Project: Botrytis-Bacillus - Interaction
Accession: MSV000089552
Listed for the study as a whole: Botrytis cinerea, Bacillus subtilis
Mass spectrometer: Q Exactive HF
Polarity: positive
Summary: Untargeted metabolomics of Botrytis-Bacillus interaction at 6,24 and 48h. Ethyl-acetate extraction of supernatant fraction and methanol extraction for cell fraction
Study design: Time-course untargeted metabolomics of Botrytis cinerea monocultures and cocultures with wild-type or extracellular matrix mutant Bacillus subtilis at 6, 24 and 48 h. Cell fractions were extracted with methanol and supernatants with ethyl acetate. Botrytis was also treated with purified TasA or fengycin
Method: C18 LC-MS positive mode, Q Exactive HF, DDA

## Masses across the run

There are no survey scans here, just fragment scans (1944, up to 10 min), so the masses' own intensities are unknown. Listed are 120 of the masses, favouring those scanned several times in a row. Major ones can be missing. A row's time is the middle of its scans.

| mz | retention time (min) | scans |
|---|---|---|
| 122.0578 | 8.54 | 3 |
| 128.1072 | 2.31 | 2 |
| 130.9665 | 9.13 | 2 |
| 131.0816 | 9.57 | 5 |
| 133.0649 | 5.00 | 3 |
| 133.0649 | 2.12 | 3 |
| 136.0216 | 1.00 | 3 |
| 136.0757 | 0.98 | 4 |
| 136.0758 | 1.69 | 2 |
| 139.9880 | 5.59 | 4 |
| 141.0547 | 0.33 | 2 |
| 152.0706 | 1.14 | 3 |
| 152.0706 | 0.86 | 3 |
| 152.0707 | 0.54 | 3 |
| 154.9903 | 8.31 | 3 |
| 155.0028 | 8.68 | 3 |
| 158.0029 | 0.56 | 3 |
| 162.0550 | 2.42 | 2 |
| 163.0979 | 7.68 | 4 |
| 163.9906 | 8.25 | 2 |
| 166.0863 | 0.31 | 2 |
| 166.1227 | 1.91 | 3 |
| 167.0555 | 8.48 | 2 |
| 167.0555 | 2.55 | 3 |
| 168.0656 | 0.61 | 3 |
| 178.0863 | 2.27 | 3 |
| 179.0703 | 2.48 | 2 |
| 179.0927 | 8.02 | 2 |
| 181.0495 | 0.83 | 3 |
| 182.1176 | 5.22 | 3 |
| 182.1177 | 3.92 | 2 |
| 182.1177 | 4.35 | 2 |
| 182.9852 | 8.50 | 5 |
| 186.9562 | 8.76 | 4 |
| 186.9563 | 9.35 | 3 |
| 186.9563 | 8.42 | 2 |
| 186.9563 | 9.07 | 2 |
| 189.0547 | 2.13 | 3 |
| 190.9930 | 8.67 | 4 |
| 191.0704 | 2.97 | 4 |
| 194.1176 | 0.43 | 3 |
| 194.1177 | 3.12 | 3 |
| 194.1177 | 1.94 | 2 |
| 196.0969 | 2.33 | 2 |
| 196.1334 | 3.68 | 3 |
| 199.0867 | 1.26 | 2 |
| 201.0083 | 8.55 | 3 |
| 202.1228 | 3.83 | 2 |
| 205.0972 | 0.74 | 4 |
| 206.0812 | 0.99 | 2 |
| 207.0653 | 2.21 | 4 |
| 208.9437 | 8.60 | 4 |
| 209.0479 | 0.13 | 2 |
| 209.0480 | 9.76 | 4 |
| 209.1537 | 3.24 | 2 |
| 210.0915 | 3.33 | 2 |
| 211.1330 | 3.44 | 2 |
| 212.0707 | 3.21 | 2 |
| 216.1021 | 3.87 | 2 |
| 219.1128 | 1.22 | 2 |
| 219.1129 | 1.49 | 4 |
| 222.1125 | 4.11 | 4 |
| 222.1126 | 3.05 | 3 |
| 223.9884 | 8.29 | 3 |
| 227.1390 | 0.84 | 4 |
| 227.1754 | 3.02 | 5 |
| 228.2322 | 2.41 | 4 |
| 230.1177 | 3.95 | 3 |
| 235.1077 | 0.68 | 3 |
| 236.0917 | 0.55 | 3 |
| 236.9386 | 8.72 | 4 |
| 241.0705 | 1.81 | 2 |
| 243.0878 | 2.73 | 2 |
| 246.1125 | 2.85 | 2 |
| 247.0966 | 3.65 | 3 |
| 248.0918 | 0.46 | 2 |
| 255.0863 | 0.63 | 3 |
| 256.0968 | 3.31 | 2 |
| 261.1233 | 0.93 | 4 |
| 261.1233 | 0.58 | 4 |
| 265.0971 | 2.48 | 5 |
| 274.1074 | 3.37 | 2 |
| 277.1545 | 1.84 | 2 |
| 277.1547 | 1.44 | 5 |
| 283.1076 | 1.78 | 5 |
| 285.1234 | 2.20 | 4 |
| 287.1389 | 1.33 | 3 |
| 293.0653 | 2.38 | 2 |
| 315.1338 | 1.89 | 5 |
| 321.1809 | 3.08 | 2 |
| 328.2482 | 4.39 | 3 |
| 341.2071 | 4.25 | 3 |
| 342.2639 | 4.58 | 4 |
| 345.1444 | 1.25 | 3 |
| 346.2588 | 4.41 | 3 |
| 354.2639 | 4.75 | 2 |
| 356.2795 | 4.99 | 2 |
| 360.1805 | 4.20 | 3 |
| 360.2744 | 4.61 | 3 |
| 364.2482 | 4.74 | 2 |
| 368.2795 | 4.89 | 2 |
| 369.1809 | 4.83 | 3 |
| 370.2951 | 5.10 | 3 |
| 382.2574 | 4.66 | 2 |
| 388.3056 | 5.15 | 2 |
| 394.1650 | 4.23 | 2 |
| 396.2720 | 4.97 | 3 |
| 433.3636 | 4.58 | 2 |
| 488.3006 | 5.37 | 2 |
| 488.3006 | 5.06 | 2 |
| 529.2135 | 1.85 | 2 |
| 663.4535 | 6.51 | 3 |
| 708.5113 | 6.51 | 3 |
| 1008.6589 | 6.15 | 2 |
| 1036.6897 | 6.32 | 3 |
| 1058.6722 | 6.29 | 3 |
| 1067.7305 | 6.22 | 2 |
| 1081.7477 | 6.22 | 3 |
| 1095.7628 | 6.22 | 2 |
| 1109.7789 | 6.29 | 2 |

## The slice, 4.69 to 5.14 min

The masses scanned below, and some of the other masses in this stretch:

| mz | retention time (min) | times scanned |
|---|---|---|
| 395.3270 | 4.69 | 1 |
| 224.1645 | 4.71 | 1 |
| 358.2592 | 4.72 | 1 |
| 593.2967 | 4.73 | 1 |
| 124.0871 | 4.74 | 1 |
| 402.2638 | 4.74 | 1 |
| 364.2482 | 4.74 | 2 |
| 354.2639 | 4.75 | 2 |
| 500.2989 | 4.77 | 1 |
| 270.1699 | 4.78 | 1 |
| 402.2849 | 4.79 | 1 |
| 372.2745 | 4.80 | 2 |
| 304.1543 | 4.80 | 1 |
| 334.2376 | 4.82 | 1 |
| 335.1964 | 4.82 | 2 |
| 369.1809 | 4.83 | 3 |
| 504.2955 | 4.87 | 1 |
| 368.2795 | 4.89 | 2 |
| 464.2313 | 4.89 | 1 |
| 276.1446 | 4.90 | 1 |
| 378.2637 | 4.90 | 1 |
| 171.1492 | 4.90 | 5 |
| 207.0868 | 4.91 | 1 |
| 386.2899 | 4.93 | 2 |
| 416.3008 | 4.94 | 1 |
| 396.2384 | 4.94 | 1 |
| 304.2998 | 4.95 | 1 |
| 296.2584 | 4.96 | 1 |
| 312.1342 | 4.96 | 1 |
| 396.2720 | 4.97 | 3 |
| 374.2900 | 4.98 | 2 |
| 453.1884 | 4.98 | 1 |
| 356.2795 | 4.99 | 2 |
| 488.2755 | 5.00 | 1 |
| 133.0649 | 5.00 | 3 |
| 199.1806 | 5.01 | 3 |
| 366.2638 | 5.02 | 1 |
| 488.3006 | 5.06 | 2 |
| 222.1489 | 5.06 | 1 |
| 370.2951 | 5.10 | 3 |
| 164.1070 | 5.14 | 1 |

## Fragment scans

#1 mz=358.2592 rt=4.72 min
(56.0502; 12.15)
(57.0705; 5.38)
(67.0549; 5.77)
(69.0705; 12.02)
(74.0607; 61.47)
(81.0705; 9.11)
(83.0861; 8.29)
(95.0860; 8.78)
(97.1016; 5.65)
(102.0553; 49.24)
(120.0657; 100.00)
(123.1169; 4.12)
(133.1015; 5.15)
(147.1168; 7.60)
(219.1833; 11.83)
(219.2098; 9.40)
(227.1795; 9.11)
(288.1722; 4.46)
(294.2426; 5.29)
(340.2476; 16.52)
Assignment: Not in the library, but it fragments like FA 15:1 amide of threonine offset by +15.9949 = +O. So [M+H]+ of C19H35NO5. Reads as an extra oxygen (hydroxylated or oxidized form). Treat the relationship as a lead only.
Peaks: m/z 56.0502 C3H6N+; m/z 67.0549 C5H7+; m/z 69.0705 C5H9+; m/z 74.0607 C3H8NO+; m/z 81.0705 C6H9+; m/z 83.0861 C6H11+; m/z 95.0860 C7H11+; m/z 97.1016 C7H13+; m/z 102.0553 C4H8NO2+; m/z 120.0657 C4H10NO3+; m/z 123.1169 C9H15+; m/z 294.2426 C18H32NO2+

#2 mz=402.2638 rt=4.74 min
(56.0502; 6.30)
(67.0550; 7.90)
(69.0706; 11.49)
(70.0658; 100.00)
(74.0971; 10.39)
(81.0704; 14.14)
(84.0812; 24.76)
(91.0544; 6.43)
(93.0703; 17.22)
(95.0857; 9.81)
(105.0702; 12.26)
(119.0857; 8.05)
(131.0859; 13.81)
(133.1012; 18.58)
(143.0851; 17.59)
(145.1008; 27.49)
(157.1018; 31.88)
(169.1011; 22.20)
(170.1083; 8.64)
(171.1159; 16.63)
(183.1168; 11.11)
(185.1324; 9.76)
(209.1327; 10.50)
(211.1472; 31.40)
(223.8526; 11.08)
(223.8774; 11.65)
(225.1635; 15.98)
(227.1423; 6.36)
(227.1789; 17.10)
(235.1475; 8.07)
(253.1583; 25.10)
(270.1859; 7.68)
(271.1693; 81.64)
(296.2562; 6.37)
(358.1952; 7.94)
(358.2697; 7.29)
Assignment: Ion formula C24H36NO4+; adduct and structure open.
Candidates, with the chance of each: Etynodiol diacetate, C#CC1(OC(C)=O)CCC2C3CCC4=CC(OC(C)=O)CCC4C3CCC21C as [M+NH4]+, p=27%; Aspochalasin J, CC1=CC2C=C(C)C(C)C3C(CC(C)C)NC(=O)C23OC(=O)C=CC(O)CCC1 as [M+H]+, p=3%; Aspergillin PZ, CC1=CC2C3C(CC(=O)C24C(=O)NC(CC(C)C)C4C1C)C1OC3(C)CCC1O as [M+H]+, p=3%; something else, p=67%
Peaks: m/z 56.0502 C3H6N+; m/z 67.0550 C5H7+; m/z 69.0706 C5H9+; m/z 70.0658 C4H8N+; m/z 74.0971 C4H12N+; m/z 81.0704 C6H9+; m/z 84.0812 C5H10N+; m/z 91.0544 C7H7+; m/z 93.0703 C7H9+; m/z 95.0857 C7H11+; m/z 105.0702 C8H9+; m/z 119.0857 C9H11+; m/z 131.0859 C10H11+; m/z 133.1012 C10H13+; m/z 143.0851 C11H11+; m/z 145.1008 C11H13+; m/z 157.1018 C12H13+; m/z 169.1011 C13H13+; m/z 183.1168 C14H15+; m/z 185.1324 C14H17+; m/z 209.1327 C16H17+; m/z 225.1635 C17H21+; m/z 253.1583 C18H21O+; m/z 270.1859 C18H24NO+; m/z 271.1693 C18H23O2+

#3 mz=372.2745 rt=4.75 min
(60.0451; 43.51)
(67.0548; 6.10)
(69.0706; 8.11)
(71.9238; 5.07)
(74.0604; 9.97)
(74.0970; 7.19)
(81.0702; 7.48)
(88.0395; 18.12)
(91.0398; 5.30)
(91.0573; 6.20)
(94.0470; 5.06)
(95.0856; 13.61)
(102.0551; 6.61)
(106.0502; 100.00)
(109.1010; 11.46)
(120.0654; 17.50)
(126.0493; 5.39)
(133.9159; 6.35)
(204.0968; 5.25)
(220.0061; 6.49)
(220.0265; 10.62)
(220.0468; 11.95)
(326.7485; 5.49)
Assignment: Best ion formula, uncertain: C20H38NO5+. A better scan would help confirm this.
Peaks: m/z 60.0451 C2H6NO+; m/z 67.0548 C5H7+; m/z 69.0706 C5H9+; m/z 74.0604 C3H8NO+; m/z 74.0970 C4H12N+; m/z 81.0702 C6H9+; m/z 88.0395 C3H6NO2+; m/z 91.0398 C3H7O3+; m/z 95.0856 C7H11+; m/z 102.0551 C4H8NO2+; m/z 106.0502 C3H8NO3+; m/z 109.1010 C8H13+; m/z 120.0654 C4H10NO3+

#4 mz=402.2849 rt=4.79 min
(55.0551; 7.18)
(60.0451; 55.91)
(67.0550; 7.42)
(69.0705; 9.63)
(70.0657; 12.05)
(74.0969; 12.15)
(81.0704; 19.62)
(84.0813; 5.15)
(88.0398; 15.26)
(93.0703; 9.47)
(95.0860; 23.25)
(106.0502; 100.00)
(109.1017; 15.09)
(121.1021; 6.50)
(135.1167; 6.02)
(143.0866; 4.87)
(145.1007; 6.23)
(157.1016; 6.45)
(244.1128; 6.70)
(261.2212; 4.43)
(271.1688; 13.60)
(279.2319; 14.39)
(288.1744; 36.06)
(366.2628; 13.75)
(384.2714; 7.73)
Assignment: C21H40NO6+; most likely C21H39NO6 as [M+H]+. No structure assigned.
Peaks: m/z 55.0551 C4H7+; m/z 60.0451 C2H6NO+; m/z 67.0550 C5H7+; m/z 69.0705 C5H9+; m/z 70.0657 C4H8N+; m/z 74.0969 C4H12N+; m/z 81.0704 C6H9+; m/z 84.0813 C5H10N+; m/z 88.0398 C3H6NO2+; m/z 93.0703 C7H9+; m/z 95.0860 C7H11+; m/z 106.0502 C3H8NO3+; m/z 109.1017 C8H13+; m/z 121.1021 C9H13+; m/z 135.1167 C10H15+; m/z 143.0866 C11H11+; m/z 145.1007 C11H13+; m/z 157.1016 C12H13+; m/z 261.2212 C18H29O+; m/z 279.2319 C18H31O2+

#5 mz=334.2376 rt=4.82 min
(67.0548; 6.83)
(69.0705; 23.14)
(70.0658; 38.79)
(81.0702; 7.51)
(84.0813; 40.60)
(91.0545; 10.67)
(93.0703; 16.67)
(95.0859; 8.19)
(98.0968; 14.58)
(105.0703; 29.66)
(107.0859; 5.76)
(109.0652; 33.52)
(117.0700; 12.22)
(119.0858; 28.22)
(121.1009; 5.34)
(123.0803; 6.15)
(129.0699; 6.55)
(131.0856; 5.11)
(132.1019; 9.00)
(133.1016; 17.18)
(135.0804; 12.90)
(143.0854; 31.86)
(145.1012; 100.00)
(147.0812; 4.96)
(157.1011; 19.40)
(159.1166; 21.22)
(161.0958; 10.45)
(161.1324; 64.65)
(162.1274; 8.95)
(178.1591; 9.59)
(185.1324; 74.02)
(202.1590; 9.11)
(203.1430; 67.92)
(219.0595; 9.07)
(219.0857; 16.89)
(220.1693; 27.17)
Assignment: Ion formula C20H32NO3+; adduct and structure open.
Peaks: m/z 67.0548 C5H7+; m/z 69.0705 C5H9+; m/z 70.0658 C4H8N+; m/z 81.0702 C6H9+; m/z 84.0813 C5H10N+; m/z 91.0545 C7H7+; m/z 93.0703 C7H9+; m/z 95.0859 C7H11+; m/z 98.0968 C6H12N+; m/z 105.0703 C8H9+; m/z 107.0859 C8H11+; m/z 109.0652 C7H9O+; m/z 117.0700 C9H9+; m/z 119.0858 C9H11+; m/z 121.1009 C9H13+; m/z 123.0803 C8H11O+; m/z 129.0699 C10H9+; m/z 131.0856 C10H11+; m/z 132.1019 C6H14NO2+; m/z 133.1016 C10H13+; m/z 135.0804 C9H11O+; m/z 143.0854 C11H11+; m/z 145.1012 C11H13+; m/z 147.0812 C10H11O+; m/z 157.1011 C12H13+; m/z 159.1166 C12H15+; m/z 161.0958 C11H13O+; m/z 161.1324 C12H17+; m/z 162.1274 C11H16N+; m/z 178.1591 C12H20N+; m/z 185.1324 C14H17+; m/z 202.1590 C14H20N+; m/z 203.1430 C14H19O+; m/z 220.1693 C14H22NO+

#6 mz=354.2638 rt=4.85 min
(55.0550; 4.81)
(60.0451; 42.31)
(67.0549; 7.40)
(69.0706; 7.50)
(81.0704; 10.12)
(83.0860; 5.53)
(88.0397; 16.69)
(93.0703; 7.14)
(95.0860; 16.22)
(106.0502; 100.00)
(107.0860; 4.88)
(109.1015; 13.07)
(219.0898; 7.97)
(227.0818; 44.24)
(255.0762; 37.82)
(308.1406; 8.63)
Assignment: A weak lead: FA 17:2 amide of serine, C20H35NO4, [M+H]+.
Peaks: m/z 55.0550 C4H7+; m/z 60.0451 C2H6NO+; m/z 67.0549 C5H7+; m/z 69.0706 C5H9+; m/z 81.0704 C6H9+; m/z 83.0860 C6H11+; m/z 88.0397 C3H6NO2+; m/z 93.0703 C7H9+; m/z 95.0860 C7H11+; m/z 106.0502 C3H8NO3+; m/z 107.0860 C8H11+; m/z 109.1015 C8H13+

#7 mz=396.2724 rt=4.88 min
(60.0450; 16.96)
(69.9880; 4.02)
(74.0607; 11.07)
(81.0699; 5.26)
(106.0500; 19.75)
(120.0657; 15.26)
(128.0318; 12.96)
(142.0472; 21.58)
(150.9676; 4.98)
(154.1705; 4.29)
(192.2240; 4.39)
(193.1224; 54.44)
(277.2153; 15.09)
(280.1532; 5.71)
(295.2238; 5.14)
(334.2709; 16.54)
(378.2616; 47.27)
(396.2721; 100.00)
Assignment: Best ion formula, uncertain: C20H39NNaO5+.
Peaks: m/z 60.0450 C2H6NO+; m/z 74.0607 C3H8NO+; m/z 81.0699 C6H9+; m/z 106.0500 C3H8NO3+; m/z 120.0657 C4H10NO3+; m/z 128.0318 C3H7NNaO3+; m/z 142.0472 C4H9NNaO3+; m/z 193.1224 C12H17O2+; m/z 277.2153 C16H30NaO2+; m/z 280.1532 C13H23NNaO4+; m/z 378.2616 C20H37NNaO4+; m/z 396.2721 C20H39NNaO5+ precursor

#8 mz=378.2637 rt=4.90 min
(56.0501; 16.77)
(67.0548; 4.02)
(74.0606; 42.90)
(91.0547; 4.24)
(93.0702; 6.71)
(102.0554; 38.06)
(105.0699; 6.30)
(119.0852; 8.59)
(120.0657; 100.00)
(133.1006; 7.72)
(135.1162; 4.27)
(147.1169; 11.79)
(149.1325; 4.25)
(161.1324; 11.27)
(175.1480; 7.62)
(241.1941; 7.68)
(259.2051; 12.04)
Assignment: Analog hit: FA 20:4 amide of threonine | [M+H]+ | delta -28.0313 | -C2H4. That gives C22H35NO4 ([M+H]+). Likely change: C2H4 fewer (chain two carbons shorter). The link is tentative.
Peaks: m/z 56.0501 C3H6N+; m/z 67.0548 C5H7+; m/z 74.0606 C3H8NO+; m/z 91.0547 C7H7+; m/z 93.0702 C7H9+; m/z 102.0554 C4H8NO2+; m/z 105.0699 C8H9+; m/z 119.0852 C9H11+; m/z 120.0657 C4H10NO3+; m/z 133.1006 C10H13+; m/z 135.1162 C10H15+; m/z 147.1169 C11H15+; m/z 149.1325 C11H17+; m/z 161.1324 C12H17+; m/z 175.1480 C13H19+

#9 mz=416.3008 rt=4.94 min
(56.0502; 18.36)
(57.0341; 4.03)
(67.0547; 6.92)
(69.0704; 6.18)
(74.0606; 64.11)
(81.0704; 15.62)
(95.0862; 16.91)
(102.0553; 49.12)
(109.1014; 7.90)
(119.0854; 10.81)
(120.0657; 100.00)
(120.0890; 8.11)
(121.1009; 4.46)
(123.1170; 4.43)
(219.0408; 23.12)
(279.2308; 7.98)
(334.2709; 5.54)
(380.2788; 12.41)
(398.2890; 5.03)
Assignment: C22H42NO6+; most likely C22H41NO6 as [M+H]+. No structure assigned.
Peaks: m/z 56.0502 C3H6N+; m/z 57.0341 C3H5O+; m/z 67.0547 C5H7+; m/z 69.0704 C5H9+; m/z 74.0606 C3H8NO+; m/z 81.0704 C6H9+; m/z 95.0862 C7H11+; m/z 102.0553 C4H8NO2+; m/z 109.1014 C8H13+; m/z 119.0854 C9H11+; m/z 120.0657 C4H10NO3+; m/z 121.1009 C9H13+; m/z 123.1170 C9H15+

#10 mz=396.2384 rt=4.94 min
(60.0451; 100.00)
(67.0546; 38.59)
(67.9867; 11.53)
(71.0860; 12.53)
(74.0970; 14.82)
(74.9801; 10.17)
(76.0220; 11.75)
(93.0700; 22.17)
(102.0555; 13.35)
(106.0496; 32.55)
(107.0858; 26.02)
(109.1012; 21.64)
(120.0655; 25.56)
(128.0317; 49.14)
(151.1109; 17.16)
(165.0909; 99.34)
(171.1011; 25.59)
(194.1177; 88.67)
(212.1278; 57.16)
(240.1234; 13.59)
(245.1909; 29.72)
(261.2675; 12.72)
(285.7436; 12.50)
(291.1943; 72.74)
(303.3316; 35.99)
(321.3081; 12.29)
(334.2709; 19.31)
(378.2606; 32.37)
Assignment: Best ion formula, uncertain: C21H34NO6+.
Peaks: m/z 60.0451 C2H6NO+; m/z 67.0546 C5H7+; m/z 71.0860 C5H11+; m/z 74.0970 C4H12N+; m/z 93.0700 C7H9+; m/z 102.0555 C4H8NO2+; m/z 106.0496 C3H8NO3+; m/z 107.0858 C8H11+; m/z 109.1012 C8H13+; m/z 120.0655 C4H10NO3+; m/z 165.0909 C10H13O2+; m/z 171.1011 C9H15O3+; m/z 194.1177 C11H16NO2+; m/z 212.1278 C11H18NO3+; m/z 240.1234 C12H18NO4+; m/z 245.1909 C17H25O+

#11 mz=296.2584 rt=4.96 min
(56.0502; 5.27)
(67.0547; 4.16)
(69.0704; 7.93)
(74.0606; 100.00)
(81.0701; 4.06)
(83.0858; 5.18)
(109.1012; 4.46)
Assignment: Ion formula C18H34NO2+; adduct and structure open.
Peaks: m/z 56.0502 C3H6N+; m/z 67.0547 C5H7+; m/z 69.0704 C5H9+; m/z 74.0606 C3H8NO+; m/z 81.0701 C6H9+; m/z 83.0858 C6H11+; m/z 109.1012 C8H13+

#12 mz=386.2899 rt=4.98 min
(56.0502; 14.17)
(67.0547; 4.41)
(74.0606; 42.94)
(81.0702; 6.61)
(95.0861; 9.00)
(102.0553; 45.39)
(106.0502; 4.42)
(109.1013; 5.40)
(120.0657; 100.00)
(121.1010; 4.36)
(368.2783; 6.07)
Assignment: C21H40NO5+; most likely C21H39NO5 as [M+H]+. No structure assigned. Likely class: Carboxylic acids and derivatives.
Peaks: m/z 56.0502 C3H6N+; m/z 67.0547 C5H7+; m/z 74.0606 C3H8NO+; m/z 81.0702 C6H9+; m/z 95.0861 C7H11+; m/z 102.0553 C4H8NO2+; m/z 106.0502 C3H8NO3+; m/z 109.1013 C8H13+; m/z 120.0657 C4H10NO3+; m/z 121.1010 C9H13+

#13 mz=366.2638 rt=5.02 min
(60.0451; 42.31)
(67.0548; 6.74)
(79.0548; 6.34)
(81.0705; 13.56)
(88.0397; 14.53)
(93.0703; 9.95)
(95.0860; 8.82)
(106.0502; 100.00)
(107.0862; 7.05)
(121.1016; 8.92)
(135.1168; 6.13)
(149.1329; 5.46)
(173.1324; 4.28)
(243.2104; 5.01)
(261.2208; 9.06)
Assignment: C21H36NO4+; most likely C21H35NO4 as [M+H]+. No structure assigned. Likely class: Carboxylic acids and derivatives.
Peaks: m/z 60.0451 C2H6NO+; m/z 67.0548 C5H7+; m/z 79.0548 C6H7+; m/z 81.0705 C6H9+; m/z 88.0397 C3H6NO2+; m/z 93.0703 C7H9+; m/z 95.0860 C7H11+; m/z 106.0502 C3H8NO3+; m/z 107.0862 C8H11+; m/z 121.1016 C9H13+; m/z 135.1168 C10H15+; m/z 149.1329 C11H17+; m/z 173.1324 C13H17+; m/z 243.2104 C18H27+

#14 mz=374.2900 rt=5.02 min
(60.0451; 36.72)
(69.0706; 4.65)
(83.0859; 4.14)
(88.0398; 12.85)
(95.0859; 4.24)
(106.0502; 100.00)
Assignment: C20H40NO5+; most likely C20H39NO5 as [M+H]+. No structure assigned.
Candidates for C20H39NO5 [M+H]+, with the chance of each: CCCCCCCCCCCCCCC(O)CC(=O)NC(CO)C(=O)O (in silico), p=14%; something else, p=86%
Peaks: m/z 60.0451 C2H6NO+; m/z 69.0706 C5H9+; m/z 83.0859 C6H11+; m/z 88.0398 C3H6NO2+; m/z 95.0859 C7H11+; m/z 106.0502 C3H8NO3+

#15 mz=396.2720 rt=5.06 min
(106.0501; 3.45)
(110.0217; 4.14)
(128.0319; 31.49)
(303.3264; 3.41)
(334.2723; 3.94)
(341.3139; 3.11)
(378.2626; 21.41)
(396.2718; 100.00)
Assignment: Comes out with scan 14, and together they fit one molecule, C20H39NO5, as [M+H]+ there and [M+Na]+ here. So this ion is probably C20H39NNaO5+.
Peaks: m/z 106.0501 C3H8NO3+; m/z 110.0217 C3H5NNaO2+; m/z 128.0319 C3H7NNaO3+; m/z 334.2723 C19H37NNaO2+; m/z 378.2626 C20H37NNaO4+; m/z 396.2718 C20H39NNaO5+ precursor

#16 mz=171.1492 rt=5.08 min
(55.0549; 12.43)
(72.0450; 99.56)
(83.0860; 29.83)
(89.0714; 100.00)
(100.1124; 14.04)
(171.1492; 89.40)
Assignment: C9H19N2O+; most likely C9H18N2O as [M+H]+. No structure assigned.
Candidates for C9H18N2O [M+H]+, with the chance of each: 3-Cyclohexyl-1,1-dimethylurea, CN(C)C(=O)NC1CCCCC1, p=28%; something else, p=72%
Peaks: m/z 55.0549 C4H7+; m/z 72.0450 C3H6NO+; m/z 83.0860 C6H11+; m/z 89.0714 C3H9N2O+; m/z 100.1124 C6H14N+; m/z 171.1492 C9H19N2O+ precursor

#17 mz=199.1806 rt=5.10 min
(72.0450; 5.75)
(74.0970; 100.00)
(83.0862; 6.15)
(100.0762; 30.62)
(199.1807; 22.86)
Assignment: C11H23N2O+; most likely C11H22N2O as [M+H]+. No structure assigned. Likely class: Organic carbonic acids and derivatives.
Candidates for C11H22N2O [M+H]+, with the chance of each: 3-cyclohexyl-1,1-diethylurea, CCN(CC)C(=O)NC1CCCCC1, p=20%; something else, p=80%
Peaks: m/z 72.0450 C3H6NO+; m/z 74.0970 C4H12N+; m/z 83.0862 C6H11+; m/z 100.0762 C5H10NO+; m/z 199.1807 C11H23N2O+ precursor

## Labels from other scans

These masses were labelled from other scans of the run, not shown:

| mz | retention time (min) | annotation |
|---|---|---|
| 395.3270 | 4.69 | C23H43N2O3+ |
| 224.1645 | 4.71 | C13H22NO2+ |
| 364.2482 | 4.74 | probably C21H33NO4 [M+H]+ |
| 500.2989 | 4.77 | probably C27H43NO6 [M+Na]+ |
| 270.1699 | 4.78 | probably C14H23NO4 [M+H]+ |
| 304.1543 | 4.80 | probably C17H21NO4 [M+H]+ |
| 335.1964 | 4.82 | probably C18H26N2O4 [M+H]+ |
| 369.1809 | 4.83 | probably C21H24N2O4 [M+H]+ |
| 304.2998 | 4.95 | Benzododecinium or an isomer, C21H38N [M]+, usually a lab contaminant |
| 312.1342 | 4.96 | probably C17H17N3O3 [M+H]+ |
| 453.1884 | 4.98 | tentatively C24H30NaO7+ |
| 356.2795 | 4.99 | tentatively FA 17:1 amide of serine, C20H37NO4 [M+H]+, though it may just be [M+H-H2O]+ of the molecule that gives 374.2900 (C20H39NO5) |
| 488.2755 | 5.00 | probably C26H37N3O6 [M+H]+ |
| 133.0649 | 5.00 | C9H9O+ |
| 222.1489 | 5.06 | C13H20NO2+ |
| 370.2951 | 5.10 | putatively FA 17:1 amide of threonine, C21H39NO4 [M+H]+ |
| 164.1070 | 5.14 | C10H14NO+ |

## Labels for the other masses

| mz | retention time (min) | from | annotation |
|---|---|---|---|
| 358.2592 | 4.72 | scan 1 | probably C19H35NO5 [M+H]+ |
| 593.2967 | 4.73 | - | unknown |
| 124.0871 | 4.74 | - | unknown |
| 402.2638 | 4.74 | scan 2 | C24H36NO4+ |
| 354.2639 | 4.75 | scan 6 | tentatively FA 17:2 amide of serine, C20H35NO4 [M+H]+ |
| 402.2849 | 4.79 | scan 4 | probably C21H39NO6 [M+H]+ |
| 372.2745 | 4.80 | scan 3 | tentatively C20H38NO5+ |
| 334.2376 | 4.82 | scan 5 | C20H32NO3+ |
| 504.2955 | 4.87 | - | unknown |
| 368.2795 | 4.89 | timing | probably [M+H-H2O]+ of the molecule that gives 386.2899 (C21H39NO5) |
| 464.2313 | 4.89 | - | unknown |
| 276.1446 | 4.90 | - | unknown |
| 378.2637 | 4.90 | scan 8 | probably C22H35NO4 [M+H]+ |
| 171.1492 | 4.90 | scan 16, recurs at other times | probably C9H18N2O [M+H]+ (perhaps background, or a peak's tail) |
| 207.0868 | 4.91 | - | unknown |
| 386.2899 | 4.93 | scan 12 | probably C21H39NO5 [M+H]+ |
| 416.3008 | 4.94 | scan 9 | probably C22H41NO6 [M+H]+ |
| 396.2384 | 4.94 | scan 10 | tentatively C21H34NO6+ |
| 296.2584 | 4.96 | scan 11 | C18H34NO2+ |
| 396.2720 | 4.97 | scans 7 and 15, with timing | probably [M+Na]+ of the molecule that gives 374.2900 (C20H39NO5) |
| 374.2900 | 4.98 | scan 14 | probably C20H39NO5 [M+H]+ |
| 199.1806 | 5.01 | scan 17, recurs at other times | probably C11H22N2O [M+H]+ (perhaps background, or a peak's tail) |
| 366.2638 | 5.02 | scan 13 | probably C21H35NO4 [M+H]+ |
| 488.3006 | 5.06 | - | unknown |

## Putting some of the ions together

- At 4.93 min, 2 masses probably come from one molecule, C21H39NO5: 386.2899 [M+H]+ and 368.2795 [M+H-H2O]+.
- At 4.98 min, 2 masses probably come from one molecule, C20H39NO5: 374.2900 [M+H]+ and 396.2720 [M+Na]+.